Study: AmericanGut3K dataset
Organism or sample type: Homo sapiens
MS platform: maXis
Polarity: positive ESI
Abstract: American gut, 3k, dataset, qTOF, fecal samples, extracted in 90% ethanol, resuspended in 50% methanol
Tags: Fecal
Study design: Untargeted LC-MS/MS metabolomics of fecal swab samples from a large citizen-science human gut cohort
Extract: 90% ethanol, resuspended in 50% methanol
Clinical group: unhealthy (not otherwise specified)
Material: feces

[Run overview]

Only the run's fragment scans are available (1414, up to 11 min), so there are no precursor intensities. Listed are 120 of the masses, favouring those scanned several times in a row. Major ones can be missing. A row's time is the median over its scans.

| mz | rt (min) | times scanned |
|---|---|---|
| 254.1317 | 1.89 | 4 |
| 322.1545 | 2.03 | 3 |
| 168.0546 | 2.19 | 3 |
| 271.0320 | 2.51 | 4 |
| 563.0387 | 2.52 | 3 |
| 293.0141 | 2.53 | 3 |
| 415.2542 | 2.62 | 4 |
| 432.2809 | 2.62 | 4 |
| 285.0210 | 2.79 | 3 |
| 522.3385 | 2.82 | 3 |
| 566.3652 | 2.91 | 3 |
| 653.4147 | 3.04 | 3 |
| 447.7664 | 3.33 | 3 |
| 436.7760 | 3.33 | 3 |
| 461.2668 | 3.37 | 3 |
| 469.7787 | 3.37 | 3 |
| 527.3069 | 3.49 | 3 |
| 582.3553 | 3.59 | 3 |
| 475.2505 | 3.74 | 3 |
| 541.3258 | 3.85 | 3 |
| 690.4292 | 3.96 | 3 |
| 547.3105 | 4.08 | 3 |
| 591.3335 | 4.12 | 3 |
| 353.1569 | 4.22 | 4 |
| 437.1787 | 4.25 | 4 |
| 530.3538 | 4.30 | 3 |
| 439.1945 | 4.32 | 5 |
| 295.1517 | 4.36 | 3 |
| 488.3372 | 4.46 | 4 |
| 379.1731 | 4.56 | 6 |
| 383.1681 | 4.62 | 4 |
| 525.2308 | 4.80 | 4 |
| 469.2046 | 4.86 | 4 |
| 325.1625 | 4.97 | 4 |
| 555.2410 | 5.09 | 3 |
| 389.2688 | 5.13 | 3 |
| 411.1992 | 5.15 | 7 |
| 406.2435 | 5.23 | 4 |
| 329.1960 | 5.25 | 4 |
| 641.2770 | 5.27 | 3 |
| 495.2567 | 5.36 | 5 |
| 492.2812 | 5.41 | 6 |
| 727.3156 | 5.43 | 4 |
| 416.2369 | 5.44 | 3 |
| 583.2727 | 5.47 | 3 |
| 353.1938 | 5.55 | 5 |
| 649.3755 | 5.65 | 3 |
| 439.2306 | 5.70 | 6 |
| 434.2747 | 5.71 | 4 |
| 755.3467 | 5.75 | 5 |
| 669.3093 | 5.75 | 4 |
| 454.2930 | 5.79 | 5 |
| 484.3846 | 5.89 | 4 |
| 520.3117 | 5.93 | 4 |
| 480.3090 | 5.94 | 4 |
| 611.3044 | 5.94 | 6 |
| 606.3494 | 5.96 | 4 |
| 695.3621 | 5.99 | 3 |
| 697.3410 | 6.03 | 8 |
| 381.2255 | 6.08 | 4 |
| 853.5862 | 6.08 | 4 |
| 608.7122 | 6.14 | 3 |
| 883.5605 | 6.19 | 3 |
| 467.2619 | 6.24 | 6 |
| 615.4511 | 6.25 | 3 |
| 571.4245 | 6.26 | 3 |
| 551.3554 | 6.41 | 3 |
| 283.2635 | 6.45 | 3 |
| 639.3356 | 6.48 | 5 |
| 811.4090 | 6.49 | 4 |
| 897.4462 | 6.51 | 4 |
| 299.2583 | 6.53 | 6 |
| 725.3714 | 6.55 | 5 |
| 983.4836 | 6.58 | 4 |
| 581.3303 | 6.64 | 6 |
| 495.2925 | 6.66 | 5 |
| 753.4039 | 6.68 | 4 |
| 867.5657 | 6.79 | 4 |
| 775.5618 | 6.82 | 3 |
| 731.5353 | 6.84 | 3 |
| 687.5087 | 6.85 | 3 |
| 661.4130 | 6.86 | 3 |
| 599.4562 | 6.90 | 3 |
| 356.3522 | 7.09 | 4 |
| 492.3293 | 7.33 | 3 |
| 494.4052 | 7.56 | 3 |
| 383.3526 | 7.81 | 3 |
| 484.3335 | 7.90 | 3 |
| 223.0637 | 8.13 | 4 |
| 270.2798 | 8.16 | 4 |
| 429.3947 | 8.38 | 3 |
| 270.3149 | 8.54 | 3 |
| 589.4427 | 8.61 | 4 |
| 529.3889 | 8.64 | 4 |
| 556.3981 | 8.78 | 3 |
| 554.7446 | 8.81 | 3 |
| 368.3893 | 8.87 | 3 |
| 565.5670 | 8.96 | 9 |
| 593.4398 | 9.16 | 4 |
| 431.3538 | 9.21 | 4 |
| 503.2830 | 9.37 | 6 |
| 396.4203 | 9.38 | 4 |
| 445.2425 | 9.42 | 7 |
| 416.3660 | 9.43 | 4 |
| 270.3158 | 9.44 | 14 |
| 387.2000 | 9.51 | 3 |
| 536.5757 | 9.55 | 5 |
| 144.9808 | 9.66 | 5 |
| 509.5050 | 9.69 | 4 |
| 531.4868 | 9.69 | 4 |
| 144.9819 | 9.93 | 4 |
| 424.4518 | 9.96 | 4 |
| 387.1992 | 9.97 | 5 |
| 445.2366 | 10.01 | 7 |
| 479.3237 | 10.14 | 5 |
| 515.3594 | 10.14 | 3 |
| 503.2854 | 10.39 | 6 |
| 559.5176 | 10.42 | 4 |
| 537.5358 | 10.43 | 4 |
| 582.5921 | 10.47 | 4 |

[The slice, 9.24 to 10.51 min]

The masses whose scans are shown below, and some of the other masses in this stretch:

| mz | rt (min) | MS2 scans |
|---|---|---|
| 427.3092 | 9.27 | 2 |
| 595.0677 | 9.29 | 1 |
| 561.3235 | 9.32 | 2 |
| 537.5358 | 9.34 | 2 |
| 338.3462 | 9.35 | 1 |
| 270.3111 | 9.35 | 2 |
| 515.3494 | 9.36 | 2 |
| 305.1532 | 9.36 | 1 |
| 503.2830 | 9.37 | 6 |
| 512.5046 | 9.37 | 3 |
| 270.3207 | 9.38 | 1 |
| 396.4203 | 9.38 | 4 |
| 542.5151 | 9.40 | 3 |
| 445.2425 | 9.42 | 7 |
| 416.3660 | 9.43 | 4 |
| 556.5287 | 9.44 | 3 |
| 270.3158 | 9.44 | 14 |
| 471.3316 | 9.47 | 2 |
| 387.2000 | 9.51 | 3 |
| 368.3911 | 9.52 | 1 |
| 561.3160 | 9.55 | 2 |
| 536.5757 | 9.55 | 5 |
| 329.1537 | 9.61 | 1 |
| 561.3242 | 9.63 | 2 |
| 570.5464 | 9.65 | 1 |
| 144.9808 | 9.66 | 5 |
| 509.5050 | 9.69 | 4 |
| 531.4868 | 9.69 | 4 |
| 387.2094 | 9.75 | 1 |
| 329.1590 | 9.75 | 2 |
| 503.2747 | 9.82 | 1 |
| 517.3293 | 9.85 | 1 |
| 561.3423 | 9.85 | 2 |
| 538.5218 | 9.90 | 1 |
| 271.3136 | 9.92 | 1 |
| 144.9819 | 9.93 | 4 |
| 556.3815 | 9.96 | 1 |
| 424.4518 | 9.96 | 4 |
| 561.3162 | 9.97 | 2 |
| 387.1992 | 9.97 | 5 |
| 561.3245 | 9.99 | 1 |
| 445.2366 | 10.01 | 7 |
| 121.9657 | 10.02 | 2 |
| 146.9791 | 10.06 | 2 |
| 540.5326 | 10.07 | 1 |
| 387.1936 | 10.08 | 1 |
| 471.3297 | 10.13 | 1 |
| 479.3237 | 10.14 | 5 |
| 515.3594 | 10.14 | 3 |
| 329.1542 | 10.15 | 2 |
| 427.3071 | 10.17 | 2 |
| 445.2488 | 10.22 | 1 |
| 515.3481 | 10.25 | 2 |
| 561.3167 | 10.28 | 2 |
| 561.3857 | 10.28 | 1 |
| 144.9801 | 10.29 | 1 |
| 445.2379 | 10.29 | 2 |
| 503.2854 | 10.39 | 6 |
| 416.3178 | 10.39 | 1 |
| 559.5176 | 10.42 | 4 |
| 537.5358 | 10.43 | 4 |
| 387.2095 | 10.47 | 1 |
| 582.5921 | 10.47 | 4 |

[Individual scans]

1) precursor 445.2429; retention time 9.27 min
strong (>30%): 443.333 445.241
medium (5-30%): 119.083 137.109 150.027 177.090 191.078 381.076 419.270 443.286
Not annotated.

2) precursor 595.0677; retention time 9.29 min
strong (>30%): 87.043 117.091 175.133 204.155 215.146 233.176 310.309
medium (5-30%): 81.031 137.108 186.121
Small ions: 117.091 C6H13O2+, 87.043 C4H7O2+.

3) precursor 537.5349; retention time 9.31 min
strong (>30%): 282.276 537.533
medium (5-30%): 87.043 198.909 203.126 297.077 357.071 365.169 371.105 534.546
Tentative composition C34H69N2O2+. Some main peaks are unassigned, so the spectrum may be mixed.

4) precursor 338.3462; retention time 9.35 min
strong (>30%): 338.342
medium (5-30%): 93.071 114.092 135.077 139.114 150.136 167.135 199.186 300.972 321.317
Unassigned.

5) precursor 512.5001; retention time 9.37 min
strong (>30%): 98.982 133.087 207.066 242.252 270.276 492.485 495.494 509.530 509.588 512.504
The ion is C32H66NO3+. This scan alone may not settle the call. Some main peaks are unassigned, so the spectrum may be mixed.

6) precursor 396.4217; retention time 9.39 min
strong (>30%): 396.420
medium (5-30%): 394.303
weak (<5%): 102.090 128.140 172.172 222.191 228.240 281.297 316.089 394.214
Tentative composition C26H54NO+. This scan alone may not settle the call.

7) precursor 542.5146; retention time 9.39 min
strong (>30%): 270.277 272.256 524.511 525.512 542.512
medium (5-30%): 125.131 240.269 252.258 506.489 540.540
The ion is C33H68NO4+. Confidence 0.96. Class: Sphingolipids.
Peak assignments: 125.131 C9H17+; 240.269 C16H34N+; 270.277 C17H36NO+; 272.256 C16H34NO2+; 506.489 C33H64NO2+ (loss of 2 H2O); 542.512 precursor

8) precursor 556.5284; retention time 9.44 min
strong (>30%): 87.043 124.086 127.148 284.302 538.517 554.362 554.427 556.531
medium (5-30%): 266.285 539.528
Tentative composition C34H70NO4+. Some main peaks are unassigned, so the spectrum may be mixed.

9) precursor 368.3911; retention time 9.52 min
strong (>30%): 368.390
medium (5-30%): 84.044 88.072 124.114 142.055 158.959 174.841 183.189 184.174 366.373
Tentative composition C24H50NO+. This scan alone may not settle the call.

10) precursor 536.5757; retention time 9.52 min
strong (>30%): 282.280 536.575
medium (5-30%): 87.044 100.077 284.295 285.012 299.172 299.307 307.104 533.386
Tentative composition C36H74NO+.

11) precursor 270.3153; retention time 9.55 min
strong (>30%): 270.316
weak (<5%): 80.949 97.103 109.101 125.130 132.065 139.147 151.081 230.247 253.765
Tentative composition C18H40N+.

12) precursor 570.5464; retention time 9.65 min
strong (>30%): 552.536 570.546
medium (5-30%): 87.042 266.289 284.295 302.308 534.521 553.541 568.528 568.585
Tentatively the lipid Cer 35:0;O3 (C35H71NO4, [M+H]+).

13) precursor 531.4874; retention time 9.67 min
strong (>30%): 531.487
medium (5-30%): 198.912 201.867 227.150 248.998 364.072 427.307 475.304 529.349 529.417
Tentative composition C32H64N2NaO2+. Another ion of the same compound would help confirm this.

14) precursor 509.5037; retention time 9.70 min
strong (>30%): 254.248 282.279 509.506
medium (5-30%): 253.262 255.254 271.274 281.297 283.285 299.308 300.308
Likely formula C32H64N2O2 ([M+H]+, ion C32H65N2O2+). Confidence 0.93. Class: Fatty Acyls.
Ranked candidates for C32H64N2O2 [M+H]+: N-[2-(tetradecanoylamino)ethyl]hexadecanamide, CCCCCCCCCCCCCCCC(=O)NCCNC(=O)CCCCCCCCCCCCC 0.50; something else 0.50
Peak assignments: 253.262 C16H33N2+; 254.248 C16H32NO+; 271.274 C16H35N2O+; 282.279 C18H36NO+; 509.506 precursor

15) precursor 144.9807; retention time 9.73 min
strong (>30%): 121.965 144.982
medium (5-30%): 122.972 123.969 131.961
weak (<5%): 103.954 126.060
Reads as inorganic or metal-containing ion. Confidence 0.80.

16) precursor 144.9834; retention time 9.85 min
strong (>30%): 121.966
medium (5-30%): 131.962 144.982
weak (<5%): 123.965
Reads as inorganic or metal-containing ion. Confidence 0.80.

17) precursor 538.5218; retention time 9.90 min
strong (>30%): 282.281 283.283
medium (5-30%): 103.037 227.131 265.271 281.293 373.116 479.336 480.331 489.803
The ion is C34H68NO3+. This scan alone may not settle the call.

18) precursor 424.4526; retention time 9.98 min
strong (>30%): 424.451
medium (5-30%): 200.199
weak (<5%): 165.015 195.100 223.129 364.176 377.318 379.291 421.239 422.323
Tentative composition C28H58NO+. This scan alone may not settle the call.

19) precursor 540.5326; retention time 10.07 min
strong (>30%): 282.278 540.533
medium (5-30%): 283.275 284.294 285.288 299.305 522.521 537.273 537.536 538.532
Tentative composition C34H70NO3+. Confidence 0.58.
Peak assignments: 282.278 C18H36NO+; 284.294 C18H38NO+; 522.521 C34H68NO2+ (loss of H2O); 540.533 precursor

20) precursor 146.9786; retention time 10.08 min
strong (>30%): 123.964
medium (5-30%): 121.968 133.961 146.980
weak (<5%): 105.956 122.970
Reads as inorganic or metal-containing ion. Confidence 0.80.

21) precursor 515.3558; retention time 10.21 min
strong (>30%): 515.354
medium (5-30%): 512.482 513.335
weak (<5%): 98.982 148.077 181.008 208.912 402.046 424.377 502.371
Tentative composition C28H51O8+. This scan alone may not settle the call.

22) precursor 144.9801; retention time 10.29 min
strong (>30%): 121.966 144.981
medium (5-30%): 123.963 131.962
Reads as inorganic or metal-containing ion. Confidence 0.80.

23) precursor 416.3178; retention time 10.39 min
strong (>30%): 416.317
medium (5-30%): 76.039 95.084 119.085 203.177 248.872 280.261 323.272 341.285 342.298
Tentative composition C26H42NO3+.

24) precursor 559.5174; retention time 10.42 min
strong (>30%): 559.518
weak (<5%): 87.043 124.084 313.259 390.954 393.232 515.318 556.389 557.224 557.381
Tentative composition C34H68N2NaO2+. Another ion of the same compound would help confirm this.

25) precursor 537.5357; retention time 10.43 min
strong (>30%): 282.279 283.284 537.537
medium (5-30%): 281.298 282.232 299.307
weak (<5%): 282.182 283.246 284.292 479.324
Likely formula C34H68N2O2 ([M+H]+, ion C34H69N2O2+). This scan alone may not settle the call. Confidence 0.93.
Ranked candidates for C34H68N2O2 [M+H]+: N-[2-(hexadecanoylamino)ethyl]hexadecanamide, CCCCCCCCCCCCCCCC(=O)NCCNC(=O)CCCCCCCCCCCCCCC 0.45; something else 0.55
Peak assignments: 282.279 C18H36NO+; 537.537 precursor

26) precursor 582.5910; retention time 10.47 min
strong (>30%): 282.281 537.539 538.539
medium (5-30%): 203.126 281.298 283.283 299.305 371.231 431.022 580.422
Tentative composition C36H76N3O2+. This scan alone may not settle the call.

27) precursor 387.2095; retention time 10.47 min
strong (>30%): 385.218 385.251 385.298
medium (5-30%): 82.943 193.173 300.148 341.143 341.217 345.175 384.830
Tentative composition C22H31N2O2S+. This scan alone may not settle the call.

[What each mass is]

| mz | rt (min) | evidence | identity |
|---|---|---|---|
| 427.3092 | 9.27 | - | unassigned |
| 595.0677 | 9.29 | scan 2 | unassigned |
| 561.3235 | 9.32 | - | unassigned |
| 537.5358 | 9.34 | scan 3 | tentatively C34H69N2O2+ (the spectrum may be mixed) |
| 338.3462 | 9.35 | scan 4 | unassigned |
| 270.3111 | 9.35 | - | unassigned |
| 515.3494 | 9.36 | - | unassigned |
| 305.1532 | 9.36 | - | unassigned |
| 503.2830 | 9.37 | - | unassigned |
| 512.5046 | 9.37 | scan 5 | probably C32H66NO3+ (the spectrum may be mixed) |
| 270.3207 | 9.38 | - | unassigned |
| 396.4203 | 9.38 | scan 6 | tentatively C26H54NO+ |
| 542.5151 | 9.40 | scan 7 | C33H68NO4+ |
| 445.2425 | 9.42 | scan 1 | unassigned |
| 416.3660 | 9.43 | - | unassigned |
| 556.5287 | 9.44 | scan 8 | tentatively C34H70NO4+ (the spectrum may be mixed) |
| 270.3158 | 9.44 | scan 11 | tentatively C18H40N+ |
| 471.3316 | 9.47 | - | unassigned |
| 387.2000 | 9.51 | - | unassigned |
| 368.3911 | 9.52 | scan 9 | tentatively C24H50NO+ |
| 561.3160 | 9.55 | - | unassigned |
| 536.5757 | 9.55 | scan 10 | tentatively C36H74NO+ |
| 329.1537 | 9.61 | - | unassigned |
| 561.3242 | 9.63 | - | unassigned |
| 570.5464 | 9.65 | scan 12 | tentatively Cer 35:0;O3, C35H71NO4 [M+H]+ |
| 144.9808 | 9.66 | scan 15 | probably an inorganic or metal-containing ion |
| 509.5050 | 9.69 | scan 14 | probably C32H64N2O2 [M+H]+ |
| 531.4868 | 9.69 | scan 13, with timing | probably [M+Na]+ of the molecule that gives 509.5050 (C32H64N2O2) |
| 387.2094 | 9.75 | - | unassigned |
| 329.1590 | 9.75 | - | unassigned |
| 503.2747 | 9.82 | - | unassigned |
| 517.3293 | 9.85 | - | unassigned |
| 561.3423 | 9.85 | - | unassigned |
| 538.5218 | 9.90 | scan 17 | probably C34H68NO3+ |
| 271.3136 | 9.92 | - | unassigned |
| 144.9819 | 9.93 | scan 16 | probably an inorganic or metal-containing ion |
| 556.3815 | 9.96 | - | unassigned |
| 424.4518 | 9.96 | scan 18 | tentatively C28H58NO+ |
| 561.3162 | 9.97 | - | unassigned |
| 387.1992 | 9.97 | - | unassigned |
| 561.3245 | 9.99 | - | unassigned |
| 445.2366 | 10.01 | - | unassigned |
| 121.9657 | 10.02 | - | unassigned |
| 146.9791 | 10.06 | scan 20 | probably an inorganic or metal-containing ion |
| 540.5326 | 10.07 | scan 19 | tentatively C34H70NO3+ |
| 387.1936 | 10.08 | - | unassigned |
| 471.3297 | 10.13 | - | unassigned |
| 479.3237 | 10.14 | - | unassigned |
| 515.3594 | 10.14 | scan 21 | tentatively C28H51O8+ |
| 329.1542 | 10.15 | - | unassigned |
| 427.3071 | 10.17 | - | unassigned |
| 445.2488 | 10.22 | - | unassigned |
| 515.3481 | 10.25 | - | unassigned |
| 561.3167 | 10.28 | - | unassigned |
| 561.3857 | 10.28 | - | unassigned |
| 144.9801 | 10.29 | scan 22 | probably an inorganic or metal-containing ion |
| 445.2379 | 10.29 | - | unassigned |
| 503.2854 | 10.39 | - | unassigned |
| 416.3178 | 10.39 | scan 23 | tentatively C26H42NO3+ |
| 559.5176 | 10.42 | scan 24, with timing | probably [M+Na]+ of the molecule that gives 537.5358 (C34H68N2O2) |
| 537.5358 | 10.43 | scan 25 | probably C34H68N2O2 [M+H]+ |
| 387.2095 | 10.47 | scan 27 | tentatively C22H31N2O2S+ |
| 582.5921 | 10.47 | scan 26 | tentatively C36H76N3O2+ |

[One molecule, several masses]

- At 9.69 min, 2 masses probably come from one molecule, C32H64N2O2: 509.5050 [M+H]+ and 531.4868 [M+Na]+.
- At 10.43 min, 2 masses probably come from one molecule, C34H68N2O2: 537.5358 [M+H]+ and 559.5176 [M+Na]+.